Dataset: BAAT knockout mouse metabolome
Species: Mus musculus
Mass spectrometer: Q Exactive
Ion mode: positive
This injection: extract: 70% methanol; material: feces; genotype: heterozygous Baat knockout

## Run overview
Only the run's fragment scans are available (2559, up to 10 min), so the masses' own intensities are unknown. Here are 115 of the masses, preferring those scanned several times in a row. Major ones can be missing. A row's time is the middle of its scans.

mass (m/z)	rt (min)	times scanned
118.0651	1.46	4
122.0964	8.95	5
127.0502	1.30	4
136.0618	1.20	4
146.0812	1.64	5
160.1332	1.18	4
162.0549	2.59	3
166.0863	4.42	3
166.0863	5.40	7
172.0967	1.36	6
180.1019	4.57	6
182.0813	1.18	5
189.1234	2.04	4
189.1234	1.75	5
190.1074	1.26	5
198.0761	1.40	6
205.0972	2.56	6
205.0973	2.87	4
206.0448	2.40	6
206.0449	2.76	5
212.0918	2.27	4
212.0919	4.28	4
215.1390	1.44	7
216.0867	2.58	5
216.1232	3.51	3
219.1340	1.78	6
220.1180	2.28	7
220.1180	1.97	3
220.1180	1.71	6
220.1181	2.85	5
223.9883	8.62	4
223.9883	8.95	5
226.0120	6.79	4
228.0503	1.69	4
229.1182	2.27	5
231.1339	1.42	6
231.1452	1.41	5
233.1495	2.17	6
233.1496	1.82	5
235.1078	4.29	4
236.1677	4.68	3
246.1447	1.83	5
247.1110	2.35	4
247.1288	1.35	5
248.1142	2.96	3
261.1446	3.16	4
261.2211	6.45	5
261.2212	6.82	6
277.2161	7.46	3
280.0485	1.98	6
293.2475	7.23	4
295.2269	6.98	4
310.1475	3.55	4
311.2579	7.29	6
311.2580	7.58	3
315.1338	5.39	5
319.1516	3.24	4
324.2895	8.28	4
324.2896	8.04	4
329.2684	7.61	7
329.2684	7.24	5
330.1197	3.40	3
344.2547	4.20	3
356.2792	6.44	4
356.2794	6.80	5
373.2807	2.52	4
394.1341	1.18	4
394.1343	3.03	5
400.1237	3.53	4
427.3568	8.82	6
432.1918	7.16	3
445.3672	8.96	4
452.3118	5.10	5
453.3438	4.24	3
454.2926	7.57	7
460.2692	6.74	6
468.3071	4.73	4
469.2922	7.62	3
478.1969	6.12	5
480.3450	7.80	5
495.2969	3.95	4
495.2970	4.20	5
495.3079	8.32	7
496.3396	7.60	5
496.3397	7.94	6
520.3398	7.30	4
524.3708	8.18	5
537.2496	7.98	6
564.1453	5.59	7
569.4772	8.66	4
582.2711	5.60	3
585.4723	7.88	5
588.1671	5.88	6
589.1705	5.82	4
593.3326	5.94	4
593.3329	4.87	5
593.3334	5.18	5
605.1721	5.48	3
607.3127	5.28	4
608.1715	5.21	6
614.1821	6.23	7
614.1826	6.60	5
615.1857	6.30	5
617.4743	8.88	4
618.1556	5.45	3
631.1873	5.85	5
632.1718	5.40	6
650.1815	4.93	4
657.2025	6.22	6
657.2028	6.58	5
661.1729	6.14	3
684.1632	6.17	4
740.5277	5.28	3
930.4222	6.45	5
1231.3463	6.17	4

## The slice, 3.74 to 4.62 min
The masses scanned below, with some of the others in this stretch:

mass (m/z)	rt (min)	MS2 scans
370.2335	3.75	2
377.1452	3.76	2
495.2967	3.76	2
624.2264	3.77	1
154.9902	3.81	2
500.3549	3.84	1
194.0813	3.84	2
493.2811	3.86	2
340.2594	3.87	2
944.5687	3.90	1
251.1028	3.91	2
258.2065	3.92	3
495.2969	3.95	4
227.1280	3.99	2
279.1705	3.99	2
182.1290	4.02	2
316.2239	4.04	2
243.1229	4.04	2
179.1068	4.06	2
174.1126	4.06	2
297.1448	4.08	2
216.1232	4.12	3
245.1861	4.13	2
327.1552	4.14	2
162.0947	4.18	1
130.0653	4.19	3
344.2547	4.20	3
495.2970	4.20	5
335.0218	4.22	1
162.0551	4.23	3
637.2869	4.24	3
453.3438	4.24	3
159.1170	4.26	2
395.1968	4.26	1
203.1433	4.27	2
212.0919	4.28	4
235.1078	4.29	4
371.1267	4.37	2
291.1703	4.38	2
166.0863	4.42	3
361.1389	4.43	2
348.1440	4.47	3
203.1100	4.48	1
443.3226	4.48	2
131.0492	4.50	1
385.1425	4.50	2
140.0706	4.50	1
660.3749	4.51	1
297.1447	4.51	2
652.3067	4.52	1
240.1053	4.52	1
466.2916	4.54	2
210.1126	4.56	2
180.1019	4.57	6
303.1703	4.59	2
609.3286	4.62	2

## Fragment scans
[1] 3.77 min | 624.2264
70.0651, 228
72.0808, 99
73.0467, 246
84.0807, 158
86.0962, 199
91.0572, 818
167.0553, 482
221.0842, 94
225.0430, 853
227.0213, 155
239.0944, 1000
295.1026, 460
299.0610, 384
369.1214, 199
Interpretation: Reads as siloxane background ion. Confidence 0.95.

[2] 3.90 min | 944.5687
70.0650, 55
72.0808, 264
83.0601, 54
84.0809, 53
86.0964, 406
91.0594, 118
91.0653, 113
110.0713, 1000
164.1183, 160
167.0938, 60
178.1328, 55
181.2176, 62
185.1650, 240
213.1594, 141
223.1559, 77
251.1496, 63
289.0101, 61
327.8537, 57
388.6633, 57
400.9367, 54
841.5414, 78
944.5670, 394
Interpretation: Small ions: 164.1183 C9H14N3+, 110.0713 C5H8N3+, 86.0964 C5H12N+, 72.0808 C4H10N+, 70.0650 C4H8N+. Formula: undetermined. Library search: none.

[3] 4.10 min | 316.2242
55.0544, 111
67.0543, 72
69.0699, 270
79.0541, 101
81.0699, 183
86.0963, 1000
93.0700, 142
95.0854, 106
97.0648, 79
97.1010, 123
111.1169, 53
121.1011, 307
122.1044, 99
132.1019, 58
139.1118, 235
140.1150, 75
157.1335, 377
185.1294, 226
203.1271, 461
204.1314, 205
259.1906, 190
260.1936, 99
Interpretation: Peaks explained: 203.1271 C10H19O4+, 157.1335 C8H17N2O+, 139.1118 C9H15O+, 121.1011 C9H13+, 86.0963 C5H12N+, 69.0699 C5H9+. Ion C15H30N3O4+, likely [M+H]+ of C15H29N3O4; structure open. Confidence 0.82.

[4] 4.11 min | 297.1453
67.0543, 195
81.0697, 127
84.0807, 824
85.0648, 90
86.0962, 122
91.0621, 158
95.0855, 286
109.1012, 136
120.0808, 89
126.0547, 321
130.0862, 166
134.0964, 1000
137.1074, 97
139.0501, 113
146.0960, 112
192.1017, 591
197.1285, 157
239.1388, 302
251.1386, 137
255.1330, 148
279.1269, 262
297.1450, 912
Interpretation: Losses from the precursor: CH2O2 to 251.1386. Assigned product ions: 192.1017 C11H14NO2+, 134.0964 C9H12N+, 84.0807 C5H10N+. Best ion formula, uncertain: C14H21N2O5+. Confidence 0.55.

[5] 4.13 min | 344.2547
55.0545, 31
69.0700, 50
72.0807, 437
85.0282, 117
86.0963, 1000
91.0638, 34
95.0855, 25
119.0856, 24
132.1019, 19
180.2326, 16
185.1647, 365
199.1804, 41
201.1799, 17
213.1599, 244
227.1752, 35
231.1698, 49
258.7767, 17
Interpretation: Ion C17H34N3O4+, likely [M+H]+ of C17H33N3O4; structure open. Confidence 0.98.
Candidates for C17H33N3O4 [M+H]+, with the chance of each:
- 0.06 Val-Ile-Ile, CCC(C)C(NC(=O)C(NC(=O)C(N)C(C)C)C(C)CC)C(=O)O
- 0.04 Val-Ile-Leu, CCC(C)C(NC(=O)C(N)C(C)C)C(=O)NC(CC(C)C)C(=O)O
- 0.03 Val-Leu-Ile, CCC(C)C(NC(=O)C(CC(C)C)NC(=O)C(N)C(C)C)C(=O)O
- 0.87 not listed

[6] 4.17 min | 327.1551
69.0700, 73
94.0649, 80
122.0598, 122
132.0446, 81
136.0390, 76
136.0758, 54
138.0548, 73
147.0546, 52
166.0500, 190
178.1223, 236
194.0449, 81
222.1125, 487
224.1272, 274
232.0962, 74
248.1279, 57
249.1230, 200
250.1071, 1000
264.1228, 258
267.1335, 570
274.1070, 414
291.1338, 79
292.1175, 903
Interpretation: Losses from the precursor: H2O + NH3 to 292.1175, C2H4O2 to 267.1335. Ion C15H23N2O6+, likely [M+H]+ of C15H22N2O6; structure open. Confidence 0.86.

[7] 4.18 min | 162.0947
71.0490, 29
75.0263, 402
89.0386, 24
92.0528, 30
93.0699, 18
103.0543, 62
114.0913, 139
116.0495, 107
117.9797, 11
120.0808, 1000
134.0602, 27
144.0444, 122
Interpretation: Losses from the precursor: CH4S to 114.0913. Small ions: 114.0913 C6H12NO+. Formula: undetermined. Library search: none.

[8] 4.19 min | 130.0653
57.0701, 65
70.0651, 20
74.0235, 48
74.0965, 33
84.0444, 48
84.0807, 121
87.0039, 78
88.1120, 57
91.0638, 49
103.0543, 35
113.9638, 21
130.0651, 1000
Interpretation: Losses from the precursor: HCN to 103.0543. Best ion formula, uncertain: C9H8N+. May be an in-source fragment.

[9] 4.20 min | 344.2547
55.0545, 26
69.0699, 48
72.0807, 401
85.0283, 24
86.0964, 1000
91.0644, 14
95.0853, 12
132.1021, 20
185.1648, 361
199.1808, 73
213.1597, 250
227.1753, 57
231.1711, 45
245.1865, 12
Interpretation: Assigned product ions: 86.0964 C5H12N+, 72.0807 C4H10N+. Ion C17H34N3O4+, likely [M+H]+ of C17H33N3O4; structure open. Confidence 0.99.
Candidates for C17H33N3O4 [M+H]+, with the chance of each:
- 0.06 Val-Ile-Ile, CCC(C)C(NC(=O)C(NC(=O)C(N)C(C)C)C(C)CC)C(=O)O
- 0.04 Val-Ile-Leu, CCC(C)C(NC(=O)C(N)C(C)C)C(=O)NC(CC(C)C)C(=O)O
- 0.03 Val-Leu-Ile, CCC(C)C(NC(=O)C(CC(C)C)NC(=O)C(N)C(C)C)C(=O)O
- 0.87 not listed

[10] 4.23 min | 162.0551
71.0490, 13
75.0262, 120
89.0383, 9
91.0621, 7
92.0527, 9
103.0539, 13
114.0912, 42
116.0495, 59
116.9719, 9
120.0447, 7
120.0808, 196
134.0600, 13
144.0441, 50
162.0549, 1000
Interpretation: Losses from the precursor: H2O to 144.0441, CH2O2 to 116.0495. Ion C9H8NO2+, likely [M+H]+ of C9H7NO2; structure open.

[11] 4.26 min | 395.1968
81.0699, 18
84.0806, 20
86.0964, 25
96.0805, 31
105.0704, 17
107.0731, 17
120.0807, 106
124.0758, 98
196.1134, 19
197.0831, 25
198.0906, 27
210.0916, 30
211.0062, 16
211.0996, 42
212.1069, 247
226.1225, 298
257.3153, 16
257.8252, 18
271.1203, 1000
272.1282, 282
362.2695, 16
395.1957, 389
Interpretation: Candidate ion formulas, none certain: C23H27N2O4+ 0.88. The first would be C23H26N2O4 as [M+H]+. Assuming C23H27N2O4+: peaks explained: 272.1282 C16H18NO3+, 226.1225 C15H16NO+, 212.1069 C14H14NO+. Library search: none.

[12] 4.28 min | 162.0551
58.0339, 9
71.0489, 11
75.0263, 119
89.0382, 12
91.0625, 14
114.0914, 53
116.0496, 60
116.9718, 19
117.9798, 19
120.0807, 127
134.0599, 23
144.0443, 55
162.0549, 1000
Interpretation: Losses from the precursor: H2O to 144.0443, CO to 134.0599, CH2O2 to 116.0496. Peaks explained: 144.0443 C9H6NO+, 116.0496 C8H6N+. Ion C9H8NO2+, likely [M+H]+ of C9H7NO2; structure open.

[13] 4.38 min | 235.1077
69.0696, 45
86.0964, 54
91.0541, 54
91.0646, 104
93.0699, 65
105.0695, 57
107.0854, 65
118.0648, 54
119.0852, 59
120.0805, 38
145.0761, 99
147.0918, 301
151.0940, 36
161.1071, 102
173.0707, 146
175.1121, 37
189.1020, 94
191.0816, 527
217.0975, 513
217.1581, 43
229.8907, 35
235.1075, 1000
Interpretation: Losses from the precursor: H2O to 217.0975, CH2O2 to 189.1020, C2H2O3 to 161.1071. Tentatively 4-(2-hydroxyethyl)-6,7-dimethyl-1H-quinoxaline-2,3-dione, Cc1cc2[nH]c(=O)c(=O)n(CCO)c2cc1C (C12H14N2O3, [M+H]+). Confidence 0.57.
Candidates for C12H14N2O3 [M+H]+, with the chance of each:
- 0.57 4-(2-hydroxyethyl)-6,7-dimethyl-1H-quinoxaline-2,3-dione, Cc1cc2[nH]c(=O)c(=O)n(CCO)c2cc1C
- 0.43 not listed

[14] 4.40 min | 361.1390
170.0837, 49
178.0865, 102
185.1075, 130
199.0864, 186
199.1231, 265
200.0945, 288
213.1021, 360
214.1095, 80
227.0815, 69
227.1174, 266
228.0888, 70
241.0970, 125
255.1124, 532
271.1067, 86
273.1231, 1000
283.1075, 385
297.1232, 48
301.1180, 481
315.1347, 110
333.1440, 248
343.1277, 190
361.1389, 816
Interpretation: Assigned product ions: 301.1180 C16H17N2O4+, 273.1231 C15H17N2O3+, 255.1124 C15H15N2O2+. Ion C18H21N2O6+, likely [M+H]+ of C18H20N2O6; structure open. Confidence 0.94.
Candidates for C18H20N2O6 [M+H]+, with the chance of each:
- 0.09 CC1=C(CCC(=O)O)C(=Cc2[nH]c(C=O)c(C)c2CCC(=O)O)NC1=O (in silico)
- 0.03 Cc1c(-c2[nH]c(C=O)c(CCC(=O)O)c2C)[nH]c(C=O)c1CCC(=O)O (in silico)
- 0.03 Cc1c(C=O)[nH]c(-c2[nH]c(C=O)c(C)c2CCC(=O)O)c1CCC(=O)O (in silico)
- 0.85 not listed

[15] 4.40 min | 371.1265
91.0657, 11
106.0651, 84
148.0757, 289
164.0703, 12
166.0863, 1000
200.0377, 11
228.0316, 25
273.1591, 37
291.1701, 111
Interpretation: Losses from the precursor: SO3 to 291.1701. Best ion formula, uncertain: C16H23N2O6S+. This ion alone may not settle the call. Confidence 0.65.

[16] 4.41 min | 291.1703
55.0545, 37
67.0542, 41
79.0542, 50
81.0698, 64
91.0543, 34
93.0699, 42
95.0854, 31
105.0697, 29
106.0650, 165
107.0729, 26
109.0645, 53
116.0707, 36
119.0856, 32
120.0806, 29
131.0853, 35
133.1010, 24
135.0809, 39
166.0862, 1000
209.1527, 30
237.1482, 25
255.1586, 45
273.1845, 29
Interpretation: Best ion formula, uncertain: C16H23N2O3+. This ion alone may not settle the call. Confidence 0.83.

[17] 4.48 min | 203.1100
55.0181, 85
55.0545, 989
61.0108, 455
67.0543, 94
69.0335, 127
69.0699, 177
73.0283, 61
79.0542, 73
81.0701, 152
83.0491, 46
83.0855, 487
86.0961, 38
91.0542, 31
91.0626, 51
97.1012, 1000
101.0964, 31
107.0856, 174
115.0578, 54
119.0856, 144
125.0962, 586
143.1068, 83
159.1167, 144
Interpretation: Composition C10H19O2S+; not identified further. Confidence 0.98.

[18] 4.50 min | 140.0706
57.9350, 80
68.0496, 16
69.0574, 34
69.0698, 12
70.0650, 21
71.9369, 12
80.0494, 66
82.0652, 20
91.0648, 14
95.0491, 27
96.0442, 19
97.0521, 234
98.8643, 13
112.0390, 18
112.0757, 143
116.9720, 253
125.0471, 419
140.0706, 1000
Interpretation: Assigned ions: 112.0757 C6H10NO+, 95.0491 C6H7O+, 80.0494 C5H6N+. Composition C7H10NO2+; not identified further. Confidence 0.98.

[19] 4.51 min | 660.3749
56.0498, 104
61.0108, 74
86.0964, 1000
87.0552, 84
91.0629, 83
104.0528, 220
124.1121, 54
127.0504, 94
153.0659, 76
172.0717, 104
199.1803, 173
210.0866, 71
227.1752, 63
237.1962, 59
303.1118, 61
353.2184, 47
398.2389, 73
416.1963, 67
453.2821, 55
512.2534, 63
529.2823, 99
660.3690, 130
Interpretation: Ion C29H54N7O8S+, likely [M+H]+ of C29H53N7O8S; structure open. Confidence 0.76.
Candidates for C29H53N7O8S [M+H]+, with the chance of each:
- 0.12 CCC(C)C(N)C(=O)NC(C(=O)NC(CC(C)C)C(=O)NCC(=O)NC(CC(N)=O)C(=O)NC(CCSC)C(=O)O)C(C)CC (in silico)
- 0.05 CCC(C)C(N)C(=O)NC(CCSC)C(=O)NCC(=O)NC(CC(N)=O)C(=O)NC(C(=O)NC(C(=O)O)C(C)CC)C(C)CC (in silico)
- 0.83 not listed

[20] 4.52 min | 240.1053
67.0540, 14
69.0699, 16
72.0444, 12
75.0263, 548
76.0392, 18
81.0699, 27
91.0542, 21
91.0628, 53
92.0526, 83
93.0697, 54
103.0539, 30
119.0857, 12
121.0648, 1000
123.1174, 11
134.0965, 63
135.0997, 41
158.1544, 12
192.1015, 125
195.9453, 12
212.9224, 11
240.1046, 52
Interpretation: Fragment formulas: 192.1015 C11H14NO2+, 134.0965 C9H12N+, 121.0648 C8H9O+, 93.0697 C7H9+, 92.0526 C3H10NS+, 75.0263 C3H7S+. Ion C12H18NO2S+, likely [M+H]+ of C12H17NO2S; structure open. Confidence 0.91. Likely class: Phenols.

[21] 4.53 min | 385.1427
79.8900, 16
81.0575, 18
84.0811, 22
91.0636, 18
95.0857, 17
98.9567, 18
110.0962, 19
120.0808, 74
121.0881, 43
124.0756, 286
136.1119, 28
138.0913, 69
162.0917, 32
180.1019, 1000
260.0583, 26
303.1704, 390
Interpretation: Candidate ion formulas, none certain: C17H25N2O6S+ 0.62. The first would be C17H24N2O6S as [M+H]+. Assuming C17H25N2O6S+: fragment formulas: 303.1704 C17H23N2O3+, 180.1019 C10H14NO2+. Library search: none.

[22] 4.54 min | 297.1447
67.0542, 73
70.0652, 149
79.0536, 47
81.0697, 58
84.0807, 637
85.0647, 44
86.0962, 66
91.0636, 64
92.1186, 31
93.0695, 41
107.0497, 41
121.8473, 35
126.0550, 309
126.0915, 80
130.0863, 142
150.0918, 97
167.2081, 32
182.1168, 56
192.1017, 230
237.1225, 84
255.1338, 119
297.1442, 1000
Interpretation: Losses from the precursor: C2H2O to 255.1338, C2H4O2 to 237.1225. Best ion formula, uncertain: C14H21N2O5+. Confidence 0.50.

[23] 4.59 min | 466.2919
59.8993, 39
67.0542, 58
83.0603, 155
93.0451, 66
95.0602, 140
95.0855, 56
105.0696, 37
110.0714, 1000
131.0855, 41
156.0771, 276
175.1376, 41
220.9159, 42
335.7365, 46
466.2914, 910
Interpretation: Best ion formula, uncertain: C24H40N3O6+. Confidence 0.64. Likely class: Carboxylic acids and derivatives.

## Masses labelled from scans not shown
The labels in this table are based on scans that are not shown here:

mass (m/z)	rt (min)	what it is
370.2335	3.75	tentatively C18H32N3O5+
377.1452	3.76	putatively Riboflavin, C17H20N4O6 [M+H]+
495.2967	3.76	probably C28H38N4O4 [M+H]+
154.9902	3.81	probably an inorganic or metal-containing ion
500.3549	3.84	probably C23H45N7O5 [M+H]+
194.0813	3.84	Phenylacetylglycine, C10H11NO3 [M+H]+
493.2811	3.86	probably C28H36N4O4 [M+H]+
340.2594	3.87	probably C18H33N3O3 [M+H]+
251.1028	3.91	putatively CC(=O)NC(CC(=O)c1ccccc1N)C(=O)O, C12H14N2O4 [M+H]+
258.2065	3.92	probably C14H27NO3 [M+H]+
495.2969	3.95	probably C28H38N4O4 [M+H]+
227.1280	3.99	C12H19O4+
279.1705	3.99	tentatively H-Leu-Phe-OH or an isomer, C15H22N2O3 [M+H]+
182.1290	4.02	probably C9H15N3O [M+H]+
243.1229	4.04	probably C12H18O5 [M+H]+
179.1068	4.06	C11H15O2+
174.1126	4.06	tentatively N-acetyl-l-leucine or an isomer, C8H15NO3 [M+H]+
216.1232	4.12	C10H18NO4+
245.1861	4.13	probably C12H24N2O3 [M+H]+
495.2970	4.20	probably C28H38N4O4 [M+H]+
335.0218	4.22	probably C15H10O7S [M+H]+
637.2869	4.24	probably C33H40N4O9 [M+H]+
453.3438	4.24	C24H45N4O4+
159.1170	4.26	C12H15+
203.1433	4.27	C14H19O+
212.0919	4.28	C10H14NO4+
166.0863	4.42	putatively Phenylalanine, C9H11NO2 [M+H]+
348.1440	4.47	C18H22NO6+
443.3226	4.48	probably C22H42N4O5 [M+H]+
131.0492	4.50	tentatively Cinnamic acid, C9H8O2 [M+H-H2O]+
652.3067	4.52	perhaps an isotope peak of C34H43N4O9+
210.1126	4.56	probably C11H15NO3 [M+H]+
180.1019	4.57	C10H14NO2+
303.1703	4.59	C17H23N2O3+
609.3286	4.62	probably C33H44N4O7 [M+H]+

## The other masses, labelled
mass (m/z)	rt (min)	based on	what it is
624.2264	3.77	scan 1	probably a siloxane background ion
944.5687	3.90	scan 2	unknown
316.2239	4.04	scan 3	probably C15H29N3O4 [M+H]+
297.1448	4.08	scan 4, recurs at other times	tentatively C14H21N2O5+ (perhaps background, or a peak's tail)
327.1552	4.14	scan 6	probably C15H22N2O6 [M+H]+
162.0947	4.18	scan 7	unknown
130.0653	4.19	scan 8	tentatively C9H8N+
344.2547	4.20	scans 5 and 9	probably C17H33N3O4 [M+H]+
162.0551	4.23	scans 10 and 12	probably C9H7NO2 [M+H]+
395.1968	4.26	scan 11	unknown
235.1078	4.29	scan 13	tentatively 4-(2-hydroxyethyl)-6,7-dimethyl-1H-quinoxaline-2,3-dione, C12H14N2O3 [M+H]+
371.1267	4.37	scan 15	tentatively C16H23N2O6S+
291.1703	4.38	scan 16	tentatively C16H23N2O3+
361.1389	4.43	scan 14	probably C18H20N2O6 [M+H]+
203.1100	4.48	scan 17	C10H19O2S+
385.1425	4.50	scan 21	unknown
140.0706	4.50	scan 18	C7H10NO2+
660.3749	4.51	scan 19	probably C29H53N7O8S [M+H]+
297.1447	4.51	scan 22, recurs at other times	tentatively C14H21N2O5+ (perhaps background, or a peak's tail)
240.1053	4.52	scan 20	probably C12H17NO2S [M+H]+
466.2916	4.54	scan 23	tentatively C24H40N3O6+